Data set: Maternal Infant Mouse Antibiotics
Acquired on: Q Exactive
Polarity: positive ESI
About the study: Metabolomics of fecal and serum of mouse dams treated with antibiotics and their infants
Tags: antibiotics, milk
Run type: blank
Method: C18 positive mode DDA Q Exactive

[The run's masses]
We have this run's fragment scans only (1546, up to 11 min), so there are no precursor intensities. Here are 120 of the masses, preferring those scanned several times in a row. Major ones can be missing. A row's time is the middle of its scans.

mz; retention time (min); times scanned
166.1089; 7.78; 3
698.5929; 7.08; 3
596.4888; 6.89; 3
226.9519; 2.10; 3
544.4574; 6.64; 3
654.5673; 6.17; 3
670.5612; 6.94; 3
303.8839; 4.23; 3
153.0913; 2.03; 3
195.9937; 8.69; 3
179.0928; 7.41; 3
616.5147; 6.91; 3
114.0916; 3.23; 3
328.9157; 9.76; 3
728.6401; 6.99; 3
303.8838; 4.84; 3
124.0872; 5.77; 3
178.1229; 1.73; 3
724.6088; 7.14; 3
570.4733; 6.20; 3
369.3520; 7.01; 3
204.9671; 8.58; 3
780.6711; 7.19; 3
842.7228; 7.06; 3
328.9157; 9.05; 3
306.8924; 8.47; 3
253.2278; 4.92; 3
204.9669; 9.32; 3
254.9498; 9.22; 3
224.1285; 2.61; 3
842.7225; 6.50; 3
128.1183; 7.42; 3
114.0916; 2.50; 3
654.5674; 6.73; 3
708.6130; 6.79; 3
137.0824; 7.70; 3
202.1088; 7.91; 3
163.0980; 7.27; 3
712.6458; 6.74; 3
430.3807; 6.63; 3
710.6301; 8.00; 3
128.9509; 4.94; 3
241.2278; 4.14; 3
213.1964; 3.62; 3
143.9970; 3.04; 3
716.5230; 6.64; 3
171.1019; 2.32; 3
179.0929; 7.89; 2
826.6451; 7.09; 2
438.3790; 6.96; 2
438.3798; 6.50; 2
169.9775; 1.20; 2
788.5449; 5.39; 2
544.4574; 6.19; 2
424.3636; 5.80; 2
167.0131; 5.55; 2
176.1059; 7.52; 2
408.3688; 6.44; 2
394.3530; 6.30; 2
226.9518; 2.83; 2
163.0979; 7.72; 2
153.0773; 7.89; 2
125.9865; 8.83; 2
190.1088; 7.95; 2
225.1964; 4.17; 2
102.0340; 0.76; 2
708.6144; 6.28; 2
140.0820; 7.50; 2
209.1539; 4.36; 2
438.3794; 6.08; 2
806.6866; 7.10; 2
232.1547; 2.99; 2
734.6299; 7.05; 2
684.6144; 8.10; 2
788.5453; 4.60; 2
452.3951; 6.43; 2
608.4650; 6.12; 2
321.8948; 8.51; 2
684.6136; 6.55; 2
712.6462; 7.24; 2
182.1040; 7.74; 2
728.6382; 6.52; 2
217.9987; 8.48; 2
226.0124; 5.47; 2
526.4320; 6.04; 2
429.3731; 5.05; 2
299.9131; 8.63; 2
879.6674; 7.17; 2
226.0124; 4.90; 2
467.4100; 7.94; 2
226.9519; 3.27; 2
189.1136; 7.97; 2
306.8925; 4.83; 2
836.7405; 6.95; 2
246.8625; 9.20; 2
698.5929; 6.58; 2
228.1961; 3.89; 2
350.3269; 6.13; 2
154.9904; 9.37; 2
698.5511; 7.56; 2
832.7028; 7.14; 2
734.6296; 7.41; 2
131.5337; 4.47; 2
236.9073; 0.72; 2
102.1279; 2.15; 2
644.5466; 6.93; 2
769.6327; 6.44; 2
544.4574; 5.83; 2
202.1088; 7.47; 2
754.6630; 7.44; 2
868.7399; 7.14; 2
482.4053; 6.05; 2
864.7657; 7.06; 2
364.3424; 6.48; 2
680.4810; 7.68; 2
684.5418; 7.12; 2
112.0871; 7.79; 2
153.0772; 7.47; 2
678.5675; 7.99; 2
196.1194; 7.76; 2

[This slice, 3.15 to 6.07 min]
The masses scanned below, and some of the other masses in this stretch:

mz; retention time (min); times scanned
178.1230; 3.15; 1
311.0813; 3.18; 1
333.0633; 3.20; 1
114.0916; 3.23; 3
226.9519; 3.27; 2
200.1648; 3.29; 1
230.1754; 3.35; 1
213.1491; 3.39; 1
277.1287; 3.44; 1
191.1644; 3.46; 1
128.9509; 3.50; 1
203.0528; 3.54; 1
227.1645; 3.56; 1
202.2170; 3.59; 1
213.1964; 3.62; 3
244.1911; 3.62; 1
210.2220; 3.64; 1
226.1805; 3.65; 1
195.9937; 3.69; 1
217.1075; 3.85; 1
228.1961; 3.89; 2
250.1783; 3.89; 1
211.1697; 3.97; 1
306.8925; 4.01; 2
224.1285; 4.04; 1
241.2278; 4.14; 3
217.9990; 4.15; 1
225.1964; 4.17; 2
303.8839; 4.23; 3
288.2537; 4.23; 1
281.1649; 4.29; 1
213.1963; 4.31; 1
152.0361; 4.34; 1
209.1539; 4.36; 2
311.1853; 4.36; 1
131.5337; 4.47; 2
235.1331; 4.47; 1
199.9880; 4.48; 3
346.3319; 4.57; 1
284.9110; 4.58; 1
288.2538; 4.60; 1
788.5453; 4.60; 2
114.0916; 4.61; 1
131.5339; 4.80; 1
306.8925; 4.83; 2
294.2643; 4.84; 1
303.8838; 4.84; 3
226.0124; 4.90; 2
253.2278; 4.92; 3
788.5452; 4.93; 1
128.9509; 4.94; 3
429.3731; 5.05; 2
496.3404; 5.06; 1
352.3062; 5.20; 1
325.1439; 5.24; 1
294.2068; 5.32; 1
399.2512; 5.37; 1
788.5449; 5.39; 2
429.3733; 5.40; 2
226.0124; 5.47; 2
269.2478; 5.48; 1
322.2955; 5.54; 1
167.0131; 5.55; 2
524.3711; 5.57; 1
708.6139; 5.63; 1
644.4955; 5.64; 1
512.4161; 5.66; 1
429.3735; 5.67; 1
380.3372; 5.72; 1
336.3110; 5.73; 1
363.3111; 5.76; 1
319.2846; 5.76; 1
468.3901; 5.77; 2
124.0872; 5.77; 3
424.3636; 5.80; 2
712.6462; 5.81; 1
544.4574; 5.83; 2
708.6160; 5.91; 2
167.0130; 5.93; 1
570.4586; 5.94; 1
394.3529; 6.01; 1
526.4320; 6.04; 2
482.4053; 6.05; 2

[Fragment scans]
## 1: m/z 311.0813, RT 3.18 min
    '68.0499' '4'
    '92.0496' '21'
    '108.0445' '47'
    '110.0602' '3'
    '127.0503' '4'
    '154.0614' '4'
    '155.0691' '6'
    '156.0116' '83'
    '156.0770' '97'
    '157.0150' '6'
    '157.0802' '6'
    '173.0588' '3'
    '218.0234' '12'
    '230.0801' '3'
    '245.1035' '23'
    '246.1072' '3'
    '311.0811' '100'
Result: C12H14N4O4S, seen as [M+H]+. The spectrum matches Sulfadimethoxine, COc1cc(NS(=O)(=O)c2ccc(N)cc2)nc(OC)n1 (MSI level 2). Ambiguous: Sulfadoxine (COc1ncnc(NS(=O)(=O)c2ccc(N)cc2)c1OC) fits too.
Assigned peaks:
- 68.0499 C4H6N+
- 92.0496 C6H6N+
- 108.0445 C6H6NO+
- 110.0602 C6H8NO+
- 127.0503 C5H7N2O2+
- 154.0614 C6H8N3O2+
- 156.0116 C6H6NO2S+
- 156.0770 C6H10N3O2+
- 218.0234 C6H8N3O4S+ (C6H7N lost)
- 245.1035 C12H13N4O2+ (H2O2S lost)
- 311.0811 precursor

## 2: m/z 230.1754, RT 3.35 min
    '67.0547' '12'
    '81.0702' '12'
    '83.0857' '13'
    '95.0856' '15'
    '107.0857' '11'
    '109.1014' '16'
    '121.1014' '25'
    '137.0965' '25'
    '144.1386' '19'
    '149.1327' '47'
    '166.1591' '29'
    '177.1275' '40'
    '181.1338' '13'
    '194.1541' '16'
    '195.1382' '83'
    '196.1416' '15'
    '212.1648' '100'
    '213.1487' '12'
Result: Ion formula C12H24NO3+; adduct and structure open. Confidence 1.00.
Assigned peaks:
- 67.0547 C5H7+
- 81.0702 C6H9+
- 83.0857 C6H11+
- 95.0856 C7H11+
- 107.0857 C8H11+
- 109.1014 C8H13+
- 121.1014 C9H13+
- 137.0965 C9H13O+
- 144.1386 C8H18NO+ (C4H6O2 lost)
- 149.1327 C11H17+
- 166.1591 C11H20N+ (CH2O2 + H2O lost)
- 177.1275 C12H17O+ (2 H2O + NH3 lost)
- 194.1541 C12H20NO+ (2 H2O lost)
- 195.1382 C12H19O2+ (H2O + NH3 lost)
- 212.1648 C12H22NO2+ (H2O lost)
- 213.1487 C12H21O3+ (NH3 lost)

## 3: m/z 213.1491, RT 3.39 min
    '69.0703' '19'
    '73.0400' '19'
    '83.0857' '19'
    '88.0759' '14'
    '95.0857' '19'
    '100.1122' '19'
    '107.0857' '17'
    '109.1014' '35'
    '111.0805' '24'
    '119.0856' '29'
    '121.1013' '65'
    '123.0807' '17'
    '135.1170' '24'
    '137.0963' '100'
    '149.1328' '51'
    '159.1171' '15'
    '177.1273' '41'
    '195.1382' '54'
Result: Ion formula C12H21O3+; adduct and structure open. Confidence 1.00.
Assigned peaks:
- 69.0703 C5H9+
- 83.0857 C6H11+
- 95.0857 C7H11+
- 107.0857 C8H11+
- 109.1014 C8H13+
- 111.0805 C7H11O+
- 119.0856 C9H11+
- 121.1013 C9H13+ (C3H8O3 lost)
- 123.0807 C8H11O+ (C4H10O2 lost)
- 135.1170 C10H15+ (C2H6O3 lost)
- 137.0963 C9H13O+ (C3H8O2 lost)
- 149.1328 C11H17+ (CH2O2 + H2O lost)
- 159.1171 C12H15+ (3 H2O lost)
- 177.1273 C12H17O+ (2 H2O lost)
- 195.1382 C12H19O2+ (H2O lost)

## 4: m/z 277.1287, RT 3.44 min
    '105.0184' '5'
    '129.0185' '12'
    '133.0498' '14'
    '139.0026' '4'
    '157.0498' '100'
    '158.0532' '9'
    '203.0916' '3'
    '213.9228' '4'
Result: Putatively Triethyl citrate (C12H20O7, [M+H]+): CCOC(=O)CC(O)(CC(=O)OCC)C(=O)OCC. (Carboxylic acids and derivatives).
Assigned peaks:
- 105.0184 C3H5O4+
- 129.0185 C5H5O4+
- 133.0498 C5H9O4+
- 157.0498 C7H9O4+
- 203.0916 C9H15O5+ (C3H6O2 lost)

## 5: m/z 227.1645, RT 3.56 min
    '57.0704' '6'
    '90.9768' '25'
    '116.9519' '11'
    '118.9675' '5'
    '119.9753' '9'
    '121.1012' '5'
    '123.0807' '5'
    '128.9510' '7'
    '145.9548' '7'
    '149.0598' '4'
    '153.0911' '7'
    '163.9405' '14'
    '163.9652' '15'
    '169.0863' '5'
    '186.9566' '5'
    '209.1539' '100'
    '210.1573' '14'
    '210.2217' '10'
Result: C13H23O3+; most likely C13H22O3 as [M+H]+. No structure assigned. Confidence 0.91.
Assigned peaks:
- 57.0704 C4H9+
- 121.1012 C9H13+
- 123.0807 C8H11O+
- 153.0911 C9H13O2+ (C4H10O lost)
- 169.0863 C9H13O3+ (C4H10 lost)
- 209.1539 C13H21O2+ (H2O lost)

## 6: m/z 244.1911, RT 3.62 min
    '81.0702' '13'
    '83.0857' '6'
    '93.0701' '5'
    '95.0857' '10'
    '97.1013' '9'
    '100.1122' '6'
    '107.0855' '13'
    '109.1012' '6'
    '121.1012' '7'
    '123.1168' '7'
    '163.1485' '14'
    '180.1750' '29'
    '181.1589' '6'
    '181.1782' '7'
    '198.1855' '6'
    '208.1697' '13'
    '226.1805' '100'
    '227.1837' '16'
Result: Elutes with scan 5, and the two masses fit one molecule, C13H22O3, as [M+H]+ there and [M+NH4]+ here. That would make the ion C13H26NO3+.
Assigned peaks:
- 81.0702 C6H9+
- 83.0857 C6H11+
- 93.0701 C7H9+
- 95.0857 C7H11+
- 97.1013 C7H13+
- 100.1122 C6H14N+
- 107.0855 C8H11+
- 109.1012 C8H13+
- 121.1012 C9H13+
- 123.1168 C9H15+
- 163.1485 C12H19+
- 180.1750 C12H22N+ (CH2O2 + H2O lost)
- 181.1589 C12H21O+ (CH5NO2 lost)
- 198.1855 C12H24NO+ (CH2O2 lost)
- 208.1697 C13H22NO+ (2 H2O lost)
- 226.1805 C13H24NO2+ (H2O lost)
Possible structures for C13H25NO3 [M+H]+ (probability):
- 13-amino-13-oxotridecanoic acid, NC(=O)CCCCCCCCCCCC(=O)O (in silico): 21%
- not listed: 79%

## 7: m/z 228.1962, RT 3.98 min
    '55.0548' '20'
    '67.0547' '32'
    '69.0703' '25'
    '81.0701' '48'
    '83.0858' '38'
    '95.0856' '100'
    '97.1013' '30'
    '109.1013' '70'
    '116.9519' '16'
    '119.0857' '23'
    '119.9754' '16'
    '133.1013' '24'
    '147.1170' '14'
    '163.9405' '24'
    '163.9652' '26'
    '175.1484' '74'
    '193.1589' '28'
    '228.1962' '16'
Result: Ion formula C13H26NO2+; adduct and structure open. Confidence 1.00.
Assigned peaks:
- 55.0548 C4H7+
- 67.0547 C5H7+
- 69.0703 C5H9+
- 81.0701 C6H9+
- 83.0858 C6H11+
- 95.0856 C7H11+
- 97.1013 C7H13+
- 109.1013 C8H13+
- 119.0857 C9H11+
- 133.1013 C10H13+
- 147.1170 C11H15+
- 175.1484 C13H19+ (2 H2O + NH3 lost)
- 193.1589 C13H21O+ (H2O + NH3 lost)
- 228.1962 precursor

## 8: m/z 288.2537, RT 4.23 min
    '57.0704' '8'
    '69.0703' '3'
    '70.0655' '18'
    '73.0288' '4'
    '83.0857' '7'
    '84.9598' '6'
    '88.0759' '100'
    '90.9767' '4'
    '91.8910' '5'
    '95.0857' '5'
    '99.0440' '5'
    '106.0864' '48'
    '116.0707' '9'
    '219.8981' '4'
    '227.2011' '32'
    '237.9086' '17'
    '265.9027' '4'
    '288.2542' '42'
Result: Tentative: Lauryl diethanolamide (C16H33NO3, [M+H]+), CCCCCCCCCCCC(=O)N(CCO)CCO, or a close isomer. Chain, branch and double-bond positions are not determined.
Assigned peaks:
- 70.0655 C4H8N+
- 83.0857 C6H11+
- 88.0759 C4H10NO+
- 95.0857 C7H11+
- 106.0864 C4H12NO2+
- 227.2011 C14H27O2+ (C2H7NO lost)
- 288.2542 precursor

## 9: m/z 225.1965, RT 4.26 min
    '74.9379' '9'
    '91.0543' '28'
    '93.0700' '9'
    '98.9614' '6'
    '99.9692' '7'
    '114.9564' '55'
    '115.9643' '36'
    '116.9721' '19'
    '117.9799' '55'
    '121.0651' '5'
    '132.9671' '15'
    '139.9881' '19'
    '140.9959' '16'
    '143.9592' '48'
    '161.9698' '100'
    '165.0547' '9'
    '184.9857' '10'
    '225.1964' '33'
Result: Ion formula C13H25N2O+; adduct and structure open. A better scan would help confirm this. Much of the strong signal is not assigned to this ion.

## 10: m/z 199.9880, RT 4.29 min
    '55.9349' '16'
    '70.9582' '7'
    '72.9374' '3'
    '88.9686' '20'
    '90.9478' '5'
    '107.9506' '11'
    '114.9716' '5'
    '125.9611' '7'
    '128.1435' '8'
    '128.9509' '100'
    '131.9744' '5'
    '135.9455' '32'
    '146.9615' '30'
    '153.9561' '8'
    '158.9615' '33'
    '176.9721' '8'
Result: Likely inorganic or metal-containing ion. Confidence 0.80.

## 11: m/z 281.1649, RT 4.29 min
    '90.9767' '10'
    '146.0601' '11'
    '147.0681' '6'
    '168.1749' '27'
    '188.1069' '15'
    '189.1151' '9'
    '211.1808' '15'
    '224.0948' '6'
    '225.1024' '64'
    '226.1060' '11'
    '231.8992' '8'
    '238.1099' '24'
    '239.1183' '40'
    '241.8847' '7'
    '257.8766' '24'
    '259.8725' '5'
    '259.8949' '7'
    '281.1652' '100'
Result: Best ion formula, uncertain: C18H21N2O+. Confidence 0.73.
Assigned peaks:
- 146.0601 C9H8NO+
- 147.0681 C9H9NO+•
- 188.1069 C12H14NO+ (C6H7N lost)
- 189.1151 C12H15NO+•
- 225.1024 C14H13N2O+ (C4H8 lost)
- 238.1099 C15H14N2O+•
- 239.1183 C15H15N2O+ (C3H6 lost)
- 281.1652 precursor

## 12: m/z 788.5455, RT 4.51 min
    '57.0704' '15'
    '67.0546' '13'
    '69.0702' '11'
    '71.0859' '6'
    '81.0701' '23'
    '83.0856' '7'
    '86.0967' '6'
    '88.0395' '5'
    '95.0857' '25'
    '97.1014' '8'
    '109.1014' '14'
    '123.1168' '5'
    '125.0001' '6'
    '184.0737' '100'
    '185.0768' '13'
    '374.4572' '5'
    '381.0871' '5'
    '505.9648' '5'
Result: C42H79NO10P+; most likely C42H78NO10P as [M+H]+. No structure assigned. Confidence 0.95. Class: Glycerophospholipids.
Assigned peaks:
- 57.0704 C4H9+
- 67.0546 C5H7+
- 69.0702 C5H9+
- 71.0859 C5H11+
- 81.0701 C6H9+
- 83.0856 C6H11+
- 86.0967 C5H12N+
- 88.0395 C3H6NO2+
- 95.0857 C7H11+
- 97.1014 C7H13+
- 109.1014 C8H13+
- 123.1168 C9H15+
- 125.0001 C2H6O4P+
- 184.0737 C5H15NO4P+

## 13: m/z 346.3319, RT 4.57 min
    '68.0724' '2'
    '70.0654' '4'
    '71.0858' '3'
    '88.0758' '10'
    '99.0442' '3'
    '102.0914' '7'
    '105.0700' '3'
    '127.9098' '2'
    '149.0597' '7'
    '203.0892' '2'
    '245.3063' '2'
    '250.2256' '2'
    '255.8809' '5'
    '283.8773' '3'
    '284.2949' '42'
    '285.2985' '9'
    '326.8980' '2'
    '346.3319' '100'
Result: Ion formula C20H44NO3+; adduct and structure open. Confidence 1.00.
Assigned peaks:
- 70.0654 C4H8N+
- 71.0858 C5H11+
- 88.0758 C4H10NO+
- 99.0442 C5H7O2+
- 102.0914 C5H12NO+
- 105.0700 C8H9+
- 284.2949 C18H38NO+ (C2H6O2 lost)
- 346.3319 precursor
Possible structures for C20H43NO3 [M+H]+ (probability):
- 2-[2-(2-hydroxyethoxy)ethyl-tetradecylamino]ethanol, CCCCCCCCCCCCCCN(CCO)CCOCCO: 34%
- not listed: 66%

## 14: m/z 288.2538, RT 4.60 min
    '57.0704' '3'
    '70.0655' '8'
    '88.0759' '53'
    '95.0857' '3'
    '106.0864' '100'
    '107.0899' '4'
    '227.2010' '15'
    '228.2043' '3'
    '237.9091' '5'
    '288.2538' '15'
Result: Level 2: Lauryl diethanolamide | C16H33NO3 | [M+H]+ | CCCCCCCCCCCC(=O)N(CCO)CCO Branching and double-bond position are not determined by this spectrum. (Lipids and lipid-like molecules > Fatty Acyls).
Assigned peaks:
- 57.0704 C4H9+
- 70.0655 C4H8N+
- 88.0759 C4H10NO+
- 95.0857 C7H11+
- 106.0864 C4H12NO2+
- 227.2010 C14H27O2+ (C2H7NO lost)
- 288.2538 precursor

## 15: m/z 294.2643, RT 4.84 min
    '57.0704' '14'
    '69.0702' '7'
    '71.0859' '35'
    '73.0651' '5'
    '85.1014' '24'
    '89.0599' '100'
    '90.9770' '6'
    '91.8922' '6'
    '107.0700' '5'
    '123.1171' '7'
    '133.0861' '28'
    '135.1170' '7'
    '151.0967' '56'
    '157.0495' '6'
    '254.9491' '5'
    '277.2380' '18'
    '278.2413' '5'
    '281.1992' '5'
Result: C15H36NO4+; most likely C15H32O4 as [M+NH4]+. No structure assigned. Confidence 0.95. Class: Organooxygen compounds.
Assigned peaks:
- 57.0704 C4H9+
- 69.0702 C5H9+
- 71.0859 C5H11+
- 73.0651 C4H9O+
- 85.1014 C6H13+
- 107.0700 C4H11O3+
- 123.1171 C9H15+
- 135.1170 C10H15+
- 151.0967 C6H15O4+
- 277.2380 C15H33O4+ (NH3 lost)
Possible structures for C15H32O4 [M+NH4]+ (probability):
- 2-[2-(2-nonoxyethoxy)ethoxy]ethanol, CCCCCCCCCOCCOCCOCCO: 49%
- 2-[2-[2-(7-methyloctoxy)ethoxy]ethoxy]ethanol, CC(C)CCCCCCOCCOCCOCCO: 4%
- 2-[2-[2-(6-methyloctoxy)ethoxy]ethoxy]ethanol, CCC(C)CCCCCOCCOCCOCCO: 4%
- not listed: 43%

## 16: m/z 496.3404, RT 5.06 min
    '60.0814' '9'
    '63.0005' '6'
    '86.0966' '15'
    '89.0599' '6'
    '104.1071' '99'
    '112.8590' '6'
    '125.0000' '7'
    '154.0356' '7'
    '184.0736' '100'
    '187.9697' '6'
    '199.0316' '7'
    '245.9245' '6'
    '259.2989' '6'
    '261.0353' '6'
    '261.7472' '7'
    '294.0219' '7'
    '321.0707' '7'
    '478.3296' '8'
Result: Lipid: LPC 16:0 (C24H50NO7P, [M+H]+). The spectrum gives chain length, not branching or attachment site.
Assigned peaks:
- 60.0814 C3H10N+
- 86.0966 C5H12N+
- 104.1071 C5H14NO+
- 125.0000 C2H6O4P+
- 184.0736 C5H15NO4P+
- 478.3296 C24H49NO6P+ (H2O lost)

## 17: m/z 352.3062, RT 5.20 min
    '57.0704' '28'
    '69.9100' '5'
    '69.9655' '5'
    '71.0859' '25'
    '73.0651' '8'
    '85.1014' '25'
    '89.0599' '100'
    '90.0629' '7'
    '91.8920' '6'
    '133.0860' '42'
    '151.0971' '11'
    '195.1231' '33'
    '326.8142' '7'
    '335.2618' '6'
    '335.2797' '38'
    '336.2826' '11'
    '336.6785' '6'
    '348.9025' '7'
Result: C18H42NO5+; most likely C18H38O5 as [M+NH4]+. No structure assigned. Confidence 0.93.
Assigned peaks:
- 57.0704 C4H9+
- 71.0859 C5H11+
- 73.0651 C4H9O+
- 85.1014 C6H13+
- 151.0971 C6H15O4+
- 195.1231 C8H19O5+
- 335.2797 C18H39O5+ (NH3 lost)
Possible structures for C18H38O5 [M+NH4]+ (probability):
- 2-[2-[2-(2-decoxyethoxy)ethoxy]ethoxy]ethanol, CCCCCCCCCCOCCOCCOCCOCCO: 37%
- 2-[2-[2-[2-(8-methylnonoxy)ethoxy]ethoxy]ethoxy]ethanol, CC(C)CCCCCCCOCCOCCOCCOCCO: 5%
- not listed: 58%

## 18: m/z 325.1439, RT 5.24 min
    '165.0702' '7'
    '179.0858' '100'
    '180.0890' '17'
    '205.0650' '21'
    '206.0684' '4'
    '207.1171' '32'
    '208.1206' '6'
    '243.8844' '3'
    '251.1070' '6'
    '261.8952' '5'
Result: C20H21O4+; most likely C20H20O4 as [M+H]+. No structure assigned. Confidence 0.97.
Assigned peaks:
- 165.0702 C13H9+
- 179.0858 C14H11+
- 205.0650 C15H9O+
- 207.1171 C16H15+
- 251.1070 C17H15O2+ (C3H6O2 lost)

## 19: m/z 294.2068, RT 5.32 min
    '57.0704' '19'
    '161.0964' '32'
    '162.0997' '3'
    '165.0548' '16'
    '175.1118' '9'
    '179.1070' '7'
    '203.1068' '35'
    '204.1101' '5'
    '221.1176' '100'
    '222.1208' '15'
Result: Ion formula C17H28NO3+; adduct and structure open. Confidence 1.00. Class: Benzene and substituted derivatives.
Assigned peaks:
- 57.0704 C4H9+
- 161.0964 C11H13O+
- 165.0548 C9H9O3+
- 175.1118 C12H15O+
- 179.1070 C11H15O2+
- 221.1176 C13H17O3+ (C4H11N lost)

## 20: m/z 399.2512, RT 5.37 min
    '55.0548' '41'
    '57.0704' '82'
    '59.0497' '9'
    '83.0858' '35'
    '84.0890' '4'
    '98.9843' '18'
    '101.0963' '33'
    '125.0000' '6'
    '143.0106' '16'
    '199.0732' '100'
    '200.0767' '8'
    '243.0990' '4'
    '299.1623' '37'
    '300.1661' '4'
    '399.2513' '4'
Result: Best structure, with high confidence: Tri(butoxyethyl)phosphate, CCCCOCCOP(=O)(OCCOCCCC)OCCOCCCC (C18H39O7P, [M+H]+). Confidence 0.97. Class: Organic phosphoric acids and derivatives.
Assigned peaks:
- 55.0548 C4H7+
- 57.0704 C4H9+ from *CCCC
- 59.0497 C3H7O+
- 83.0858 C6H11+
- 98.9843 H4O4P+
- 101.0963 C6H13O+ from *CCOCCCC
- 125.0000 C2H6O4P+
- 143.0106 C2H8O5P+
- 199.0732 C6H16O5P+
- 299.1623 C12H28O6P+ from *OP(=O)(OCCOCCCC)OCCOCCCC
- 399.2513 precursor
Possible structures for C18H39O7P [M+H]+ (probability):
- Tri(butoxyethyl)phosphate, CCCCOCCOP(=O)(OCCOCCCC)OCCOCCCC: 97%
- not listed: 3%

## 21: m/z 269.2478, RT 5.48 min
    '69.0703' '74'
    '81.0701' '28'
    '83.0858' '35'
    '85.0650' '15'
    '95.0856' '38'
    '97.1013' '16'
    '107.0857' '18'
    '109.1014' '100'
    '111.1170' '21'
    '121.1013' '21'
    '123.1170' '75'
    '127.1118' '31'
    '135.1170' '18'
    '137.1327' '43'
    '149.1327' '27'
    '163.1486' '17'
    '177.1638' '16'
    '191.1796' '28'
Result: C17H33O2+; most likely C17H32O2 as [M+H]+. No structure assigned. Confidence 0.86.
Assigned peaks:
- 69.0703 C5H9+
- 81.0701 C6H9+
- 83.0858 C6H11+
- 85.0650 C5H9O+
- 95.0856 C7H11+
- 97.1013 C7H13+
- 107.0857 C8H11+
- 109.1014 C8H13+
- 111.1170 C8H15+
- 121.1013 C9H13+
- 123.1170 C9H15+
- 127.1118 C8H15O+
- 135.1170 C10H15+
- 137.1327 C10H17+
- 191.1796 C14H23+
Possible structures for C17H32O2 [M+H]+ (probability):
- CC(O)CC1C(C)(O)CCC2C(C)(C)CCCC21C: 16%
- not listed: 84%

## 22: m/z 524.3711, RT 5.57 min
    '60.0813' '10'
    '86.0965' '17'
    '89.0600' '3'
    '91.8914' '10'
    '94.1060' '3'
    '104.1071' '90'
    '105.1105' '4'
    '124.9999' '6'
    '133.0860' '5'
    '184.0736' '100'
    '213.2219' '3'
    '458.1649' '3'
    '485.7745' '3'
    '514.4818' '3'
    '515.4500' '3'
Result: Fragments are those of a lysophosphatidylcholine. Mass fits LPC 18:0, C26H54NO7P, as [M+H]+.
Assigned peaks:
- 60.0813 C3H10N+
- 86.0965 C5H12N+
- 104.1071 C5H14NO+
- 124.9999 C2H6O4P+
- 184.0736 C5H15NO4P+

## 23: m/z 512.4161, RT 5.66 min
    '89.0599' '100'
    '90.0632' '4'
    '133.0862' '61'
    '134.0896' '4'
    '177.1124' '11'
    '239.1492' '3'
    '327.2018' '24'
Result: C26H58NO8+; most likely C26H54O8 as [M+NH4]+. No structure assigned. Confidence 0.96. Class: Organooxygen compounds.
Assigned peaks:
- 89.0599 C4H9O2+
- 133.0862 C6H13O3+
- 177.1124 C8H17O4+
- 327.2018 C14H31O8+

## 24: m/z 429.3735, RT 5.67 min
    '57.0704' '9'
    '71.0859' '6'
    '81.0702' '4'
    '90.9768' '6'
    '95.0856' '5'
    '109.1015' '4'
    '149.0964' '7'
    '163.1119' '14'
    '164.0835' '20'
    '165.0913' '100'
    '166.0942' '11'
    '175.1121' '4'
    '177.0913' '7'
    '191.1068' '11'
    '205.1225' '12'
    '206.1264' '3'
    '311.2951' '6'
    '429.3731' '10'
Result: Ion formula C29H49O2+; adduct and structure open. Confidence 0.98. Class: Prenol lipids.
Assigned peaks:
- 57.0704 C4H9+
- 71.0859 C5H11+
- 95.0856 C7H11+
- 149.0964 C10H13O+
- 163.1119 C11H15O+
- 164.0835 C10H12O2+•
- 165.0913 C10H13O2+
- 175.1121 C12H15O+
- 177.0913 C11H13O2+
- 191.1068 C12H15O2+
- 205.1225 C13H17O2+
- 311.2951 C20H39O2+
- 429.3731 precursor
Possible structures for C29H48O2 [M+H]+ (probability):
- Cc1c(C)c2c(c(C)c1O)CCC(C)(C=CCC(C)CCCC(C)CCCC(C)C)O2: 26%
- not listed: 74%

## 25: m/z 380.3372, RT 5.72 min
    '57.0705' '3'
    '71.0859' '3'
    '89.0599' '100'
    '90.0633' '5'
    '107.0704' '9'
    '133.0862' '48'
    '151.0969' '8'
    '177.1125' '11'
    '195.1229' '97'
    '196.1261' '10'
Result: Tentatively 3,6,9,12-Tetraoxatetracosan-1-ol, CCCCCCCCCCCCOCCOCCOCCOCCO or a related isomer (C20H42O5, [M+NH4]+). Confidence 0.69. Class: Organooxygen compounds.
Assigned peaks:
- 107.0704 C4H11O3+
- 151.0969 C6H15O4+
- 195.1229 C8H19O5+

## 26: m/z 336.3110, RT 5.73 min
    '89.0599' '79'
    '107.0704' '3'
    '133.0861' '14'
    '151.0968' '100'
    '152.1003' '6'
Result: Likely Triethylene Glycol Monododecyl Ether, CCCCCCCCCCCCOCCOCCOCCO or a close isomer (C18H38O4, [M+NH4]+). Confidence 0.78. Class: Organooxygen compounds.
Assigned peaks:
- 151.0968 C6H15O4+

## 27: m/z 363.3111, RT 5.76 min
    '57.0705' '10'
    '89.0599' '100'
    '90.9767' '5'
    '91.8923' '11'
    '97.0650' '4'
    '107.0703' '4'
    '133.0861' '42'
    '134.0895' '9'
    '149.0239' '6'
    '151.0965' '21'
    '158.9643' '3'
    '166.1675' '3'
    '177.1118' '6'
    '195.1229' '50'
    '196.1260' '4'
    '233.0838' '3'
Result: Appears at about the same time as scan 25, and the two masses fit one molecule, C20H42O5, as [M+NH4]+ there and [M+H]+ here. That would make the ion C20H43O5+.
Assigned peaks:
- 57.0705 C4H9+
- 107.0703 C4H11O3+
- 151.0965 C6H15O4+
- 195.1229 C8H19O5+

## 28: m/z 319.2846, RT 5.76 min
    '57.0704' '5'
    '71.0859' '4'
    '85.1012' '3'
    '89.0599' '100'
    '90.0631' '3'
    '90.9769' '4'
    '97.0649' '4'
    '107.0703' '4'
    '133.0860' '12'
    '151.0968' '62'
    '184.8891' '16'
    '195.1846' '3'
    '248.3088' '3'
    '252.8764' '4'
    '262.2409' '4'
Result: Appears at about the same time as scan 26, and the two masses fit one molecule, C18H38O4, as [M+NH4]+ there and [M+H]+ here. [M+H]+ of C18H38O4. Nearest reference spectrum Triethylene Glycol Monododecyl Ether, CCCCCCCCCCCCOCCOCCOCCO; the fit is partial, so an isomer is as likely. Chain, branch and double-bond positions are not determined.
Assigned peaks:
- 57.0704 C4H9+
- 71.0859 C5H11+
- 85.1012 C6H13+
- 107.0703 C4H11O3+
- 151.0968 C6H15O4+

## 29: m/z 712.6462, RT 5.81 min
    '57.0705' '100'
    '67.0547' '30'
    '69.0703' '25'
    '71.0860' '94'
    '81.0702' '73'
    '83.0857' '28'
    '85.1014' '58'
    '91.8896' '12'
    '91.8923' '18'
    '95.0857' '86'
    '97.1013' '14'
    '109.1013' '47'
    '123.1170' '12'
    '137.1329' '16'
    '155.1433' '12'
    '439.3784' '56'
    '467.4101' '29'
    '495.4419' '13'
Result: Level 3: TG 40:0 | C43H82O6 | [M+NH4]+. Sum composition; the individual chains are not resolved.
Assigned peaks:
- 57.0705 C4H9+
- 67.0547 C5H7+
- 69.0703 C5H9+
- 71.0860 C5H11+
- 81.0702 C6H9+
- 83.0857 C6H11+
- 85.1014 C6H13+
- 95.0857 C7H11+
- 97.1013 C7H13+
- 109.1013 C8H13+
- 123.1170 C9H15+
- 137.1329 C10H17+
- 155.1433 C10H19O+
- 439.3784 C27H51O4+
- 467.4101 C29H55O4+
- 495.4419 C31H59O4+

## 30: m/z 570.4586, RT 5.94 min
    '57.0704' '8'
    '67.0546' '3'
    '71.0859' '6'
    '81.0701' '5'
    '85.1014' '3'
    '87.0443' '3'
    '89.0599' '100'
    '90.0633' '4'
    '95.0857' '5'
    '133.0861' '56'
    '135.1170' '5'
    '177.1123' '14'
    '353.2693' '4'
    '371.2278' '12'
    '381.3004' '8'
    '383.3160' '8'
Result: C29H64NO9+; most likely C29H60O9 as [M+NH4]+. No structure assigned. Confidence 0.93. Class: Organooxygen compounds.
Assigned peaks:
- 57.0704 C4H9+
- 71.0859 C5H11+
- 81.0701 C6H9+
- 89.0599 C4H9O2+
- 95.0857 C7H11+
- 133.0861 C6H13O3+
- 135.1170 C10H15+
- 177.1123 C8H17O4+
- 371.2278 C16H35O9+
Possible structures for C29H60O9 [M+NH4]+ (probability):
- CCCCCCCCCCCC(C)OCCOCCOCCOCCOCCOCCOCCOCCO: 26%
- CCCCCCCCCCCCCOCCOCCOCCOCCOCCOCCOCCOCCO: 14%
- CCCCCCCCCCC(CC)OCCOCCOCCOCCOCCOCCOCCOCCO (in silico): 4%
- CCCCCCC(CCCCCC)OCCOCCOCCOCCOCCOCCOCCOCCO (in silico): 3%
- not listed: 53%

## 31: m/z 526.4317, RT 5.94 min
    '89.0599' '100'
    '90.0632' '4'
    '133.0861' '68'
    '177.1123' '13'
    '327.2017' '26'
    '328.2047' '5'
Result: C27H60NO8+; most likely C27H56O8 as [M+NH4]+. No structure assigned. Confidence 0.98. Class: Organooxygen compounds.
Assigned peaks:
- 327.2017 C14H31O8+
Possible structures for C27H56O8 [M+NH4]+ (probability):
- CCCCCCCCCCCCCOCCOCCOCCOCCOCCOCCOCCO: 19%
- CCCCCCCCCCCC(C)OCCOCCOCCOCCOCCOCCOCCO (in silico): 10%
- not listed: 71%

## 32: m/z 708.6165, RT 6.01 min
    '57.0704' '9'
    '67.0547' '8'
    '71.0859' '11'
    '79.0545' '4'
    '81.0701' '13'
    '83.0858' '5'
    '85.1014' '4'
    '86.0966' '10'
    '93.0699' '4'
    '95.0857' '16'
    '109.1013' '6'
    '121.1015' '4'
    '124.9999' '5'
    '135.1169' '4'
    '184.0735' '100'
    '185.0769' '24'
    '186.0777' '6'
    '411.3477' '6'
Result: Small ions: 109.1013 C8H13+, 95.0857 C7H11+, 86.0966 C5H12N+, 81.0701 C6H9+, 71.0859 C5H11+, 67.0547 C5H7+, 57.0704 C4H9+.

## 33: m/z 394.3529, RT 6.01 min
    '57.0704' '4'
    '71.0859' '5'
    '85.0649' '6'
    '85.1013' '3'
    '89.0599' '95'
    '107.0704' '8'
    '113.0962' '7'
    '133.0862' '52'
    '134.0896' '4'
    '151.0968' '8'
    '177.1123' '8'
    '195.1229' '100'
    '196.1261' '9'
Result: C21H48NO5+; most likely C21H44O5 as [M+NH4]+. No structure assigned. Confidence 0.98. Class: Organooxygen compounds.
Assigned peaks:
- 57.0704 C4H9+
- 71.0859 C5H11+
- 85.0649 C5H9O+
- 107.0704 C4H11O3+
- 113.0962 C7H13O+
- 151.0968 C6H15O4+
- 195.1229 C8H19O5+
Possible structures for C21H44O5 [M+NH4]+ (probability):
- 2-[2-[2-(2-tridecoxyethoxy)ethoxy]ethoxy]ethanol, CCCCCCCCCCCCCOCCOCCOCCOCCO: 13%
- 2-[2-[2-(2-tridecan-7-yloxyethoxy)ethoxy]ethoxy]ethanol, CCCCCCC(CCCCCC)OCCOCCOCCOCCO: 6%
- CCCCCCCCCCCC(C)OCCOCCOCCOCCO (in silico): 4%
- not listed: 77%

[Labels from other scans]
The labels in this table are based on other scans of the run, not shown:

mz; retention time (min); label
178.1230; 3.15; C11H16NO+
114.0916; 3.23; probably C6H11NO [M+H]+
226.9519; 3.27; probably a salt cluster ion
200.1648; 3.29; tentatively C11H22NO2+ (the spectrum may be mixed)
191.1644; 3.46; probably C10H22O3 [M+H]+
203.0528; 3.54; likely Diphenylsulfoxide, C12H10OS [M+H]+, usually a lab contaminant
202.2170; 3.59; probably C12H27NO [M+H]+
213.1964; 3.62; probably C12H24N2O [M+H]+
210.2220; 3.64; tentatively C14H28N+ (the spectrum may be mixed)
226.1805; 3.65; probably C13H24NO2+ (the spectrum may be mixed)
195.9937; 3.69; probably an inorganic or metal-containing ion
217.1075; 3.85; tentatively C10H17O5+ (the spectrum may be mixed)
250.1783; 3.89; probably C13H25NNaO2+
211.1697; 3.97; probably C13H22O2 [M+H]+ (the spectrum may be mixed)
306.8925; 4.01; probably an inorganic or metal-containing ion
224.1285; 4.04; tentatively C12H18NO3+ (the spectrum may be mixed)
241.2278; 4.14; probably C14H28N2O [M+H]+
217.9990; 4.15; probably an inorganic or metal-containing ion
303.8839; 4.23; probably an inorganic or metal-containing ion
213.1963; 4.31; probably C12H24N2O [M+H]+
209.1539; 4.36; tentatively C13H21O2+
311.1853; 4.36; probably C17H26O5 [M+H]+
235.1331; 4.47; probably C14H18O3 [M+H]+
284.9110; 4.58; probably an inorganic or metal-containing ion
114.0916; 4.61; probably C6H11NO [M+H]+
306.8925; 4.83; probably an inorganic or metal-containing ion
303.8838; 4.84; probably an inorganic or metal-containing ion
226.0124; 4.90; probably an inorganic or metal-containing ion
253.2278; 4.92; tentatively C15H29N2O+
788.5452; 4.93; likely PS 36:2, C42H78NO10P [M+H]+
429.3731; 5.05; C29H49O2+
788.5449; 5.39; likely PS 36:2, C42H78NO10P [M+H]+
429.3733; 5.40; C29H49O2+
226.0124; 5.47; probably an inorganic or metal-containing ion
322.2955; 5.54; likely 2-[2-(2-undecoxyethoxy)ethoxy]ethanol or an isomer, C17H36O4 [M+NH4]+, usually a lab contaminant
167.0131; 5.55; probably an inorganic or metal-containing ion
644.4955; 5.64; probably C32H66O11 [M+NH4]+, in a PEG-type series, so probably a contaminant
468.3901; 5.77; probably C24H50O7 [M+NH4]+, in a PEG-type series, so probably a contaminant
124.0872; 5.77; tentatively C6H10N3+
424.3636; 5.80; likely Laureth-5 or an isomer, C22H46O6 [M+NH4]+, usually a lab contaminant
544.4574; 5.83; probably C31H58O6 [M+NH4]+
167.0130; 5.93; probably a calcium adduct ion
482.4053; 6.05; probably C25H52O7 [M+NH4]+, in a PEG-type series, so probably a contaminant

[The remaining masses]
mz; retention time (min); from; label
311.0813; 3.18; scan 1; putatively Sulfadimethoxine or an isomer, C12H14N4O4S [M+H]+, often an added standard
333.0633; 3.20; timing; probably [M+Na]+ of the molecule that gives 311.0813 (putatively Sulfadimethoxine or an isomer), often an added standard
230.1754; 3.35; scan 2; C12H24NO3+
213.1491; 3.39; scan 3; C12H21O3+
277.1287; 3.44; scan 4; putatively Triethyl citrate, C12H20O7 [M+H]+, usually a lab contaminant
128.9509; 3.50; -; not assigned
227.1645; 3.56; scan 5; probably C13H22O3 [M+H]+
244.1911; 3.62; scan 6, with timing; probably [M+NH4]+ of the molecule that gives 227.1645 (C13H22O3)
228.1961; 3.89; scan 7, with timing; probably [M+NH4]+ of the molecule that gives 211.1697 (C13H22O2)
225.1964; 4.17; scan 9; probably C13H25N2O+ (the spectrum may be mixed)
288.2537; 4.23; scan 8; tentatively Lauryl diethanolamide or an isomer, C16H33NO3 [M+H]+, usually a lab contaminant
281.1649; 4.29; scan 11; tentatively C18H21N2O+
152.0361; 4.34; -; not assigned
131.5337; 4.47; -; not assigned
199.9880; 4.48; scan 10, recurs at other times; probably an inorganic or metal-containing ion (perhaps background, or a peak's tail)
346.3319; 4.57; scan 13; C20H44NO3+
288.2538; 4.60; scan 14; putatively Lauryl diethanolamide or an isomer, C16H33NO3 [M+H]+, usually a lab contaminant
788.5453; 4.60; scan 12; probably C42H78NO10P [M+H]+
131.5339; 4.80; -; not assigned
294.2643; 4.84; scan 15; probably C15H32O4 [M+NH4]+
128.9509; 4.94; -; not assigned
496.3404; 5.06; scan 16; LPC 16:0, C24H50NO7P [M+H]+
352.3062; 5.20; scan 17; probably C18H38O5 [M+NH4]+
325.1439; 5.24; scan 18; probably C20H20O4 [M+H]+
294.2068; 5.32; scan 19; C17H28NO3+
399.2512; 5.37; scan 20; Tri(butoxyethyl)phosphate, C18H39O7P [M+H]+, usually a lab contaminant
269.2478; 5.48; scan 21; probably C17H32O2 [M+H]+
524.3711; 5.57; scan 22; LPC 18:0, C26H54NO7P [M+H]+
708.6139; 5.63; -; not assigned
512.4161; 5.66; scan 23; probably C26H54O8 [M+NH4]+, in a PEG-type series, so probably a contaminant
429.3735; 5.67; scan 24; C29H49O2+
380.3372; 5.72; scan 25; tentatively 3,6,9,12-Tetraoxatetracosan-1-ol or an isomer, C20H42O5 [M+NH4]+, usually a lab contaminant
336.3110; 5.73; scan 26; likely Triethylene Glycol Monododecyl Ether or an isomer, C18H38O4 [M+NH4]+, usually a lab contaminant
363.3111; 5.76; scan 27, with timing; probably [M+H]+ of the molecule that gives 380.3372 (tentatively 3,6,9,12-Tetraoxatetracosan-1-ol or an isomer), usually a lab contaminant
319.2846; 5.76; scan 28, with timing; probably [M+H]+ of the molecule that gives 336.3110 (likely Triethylene Glycol Monododecyl Ether or an isomer), usually a lab contaminant
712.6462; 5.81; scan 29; TG 40:0, C43H82O6 [M+NH4]+
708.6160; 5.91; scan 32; not assigned
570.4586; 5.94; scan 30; probably C29H60O9 [M+NH4]+, in a PEG-type series, so probably a contaminant
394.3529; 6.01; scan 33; probably C21H44O5 [M+NH4]+, in a PEG-type series, so probably a contaminant
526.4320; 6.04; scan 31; probably C27H56O8 [M+NH4]+, in a PEG-type series, so probably a contaminant

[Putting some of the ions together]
- At 3.18 min, 2 masses probably come from one molecule, putatively Sulfadimethoxine or an isomer (C12H14N4O4S), often an added standard: 311.0813 [M+H]+ and 333.0633 [M+Na]+.
- At 3.56 min, 2 masses probably come from one molecule, C13H22O3: 227.1645 [M+H]+ and 244.1911 [M+NH4]+.
- At 3.97 min, 2 masses probably come from one molecule, C13H22O2: 211.1697 [M+H]+ and 228.1961 [M+NH4]+.
- At 5.72 min, 2 masses probably come from one molecule, tentatively 3,6,9,12-Tetraoxatetracosan-1-ol or an isomer (C20H42O5), usually a lab contaminant: 380.3372 [M+NH4]+ and 363.3111 [M+H]+.
- At 5.73 min, 2 masses probably come from one molecule, likely Triethylene Glycol Monododecyl Ether or an isomer (C18H38O4), usually a lab contaminant: 336.3110 [M+NH4]+ and 319.2846 [M+H]+.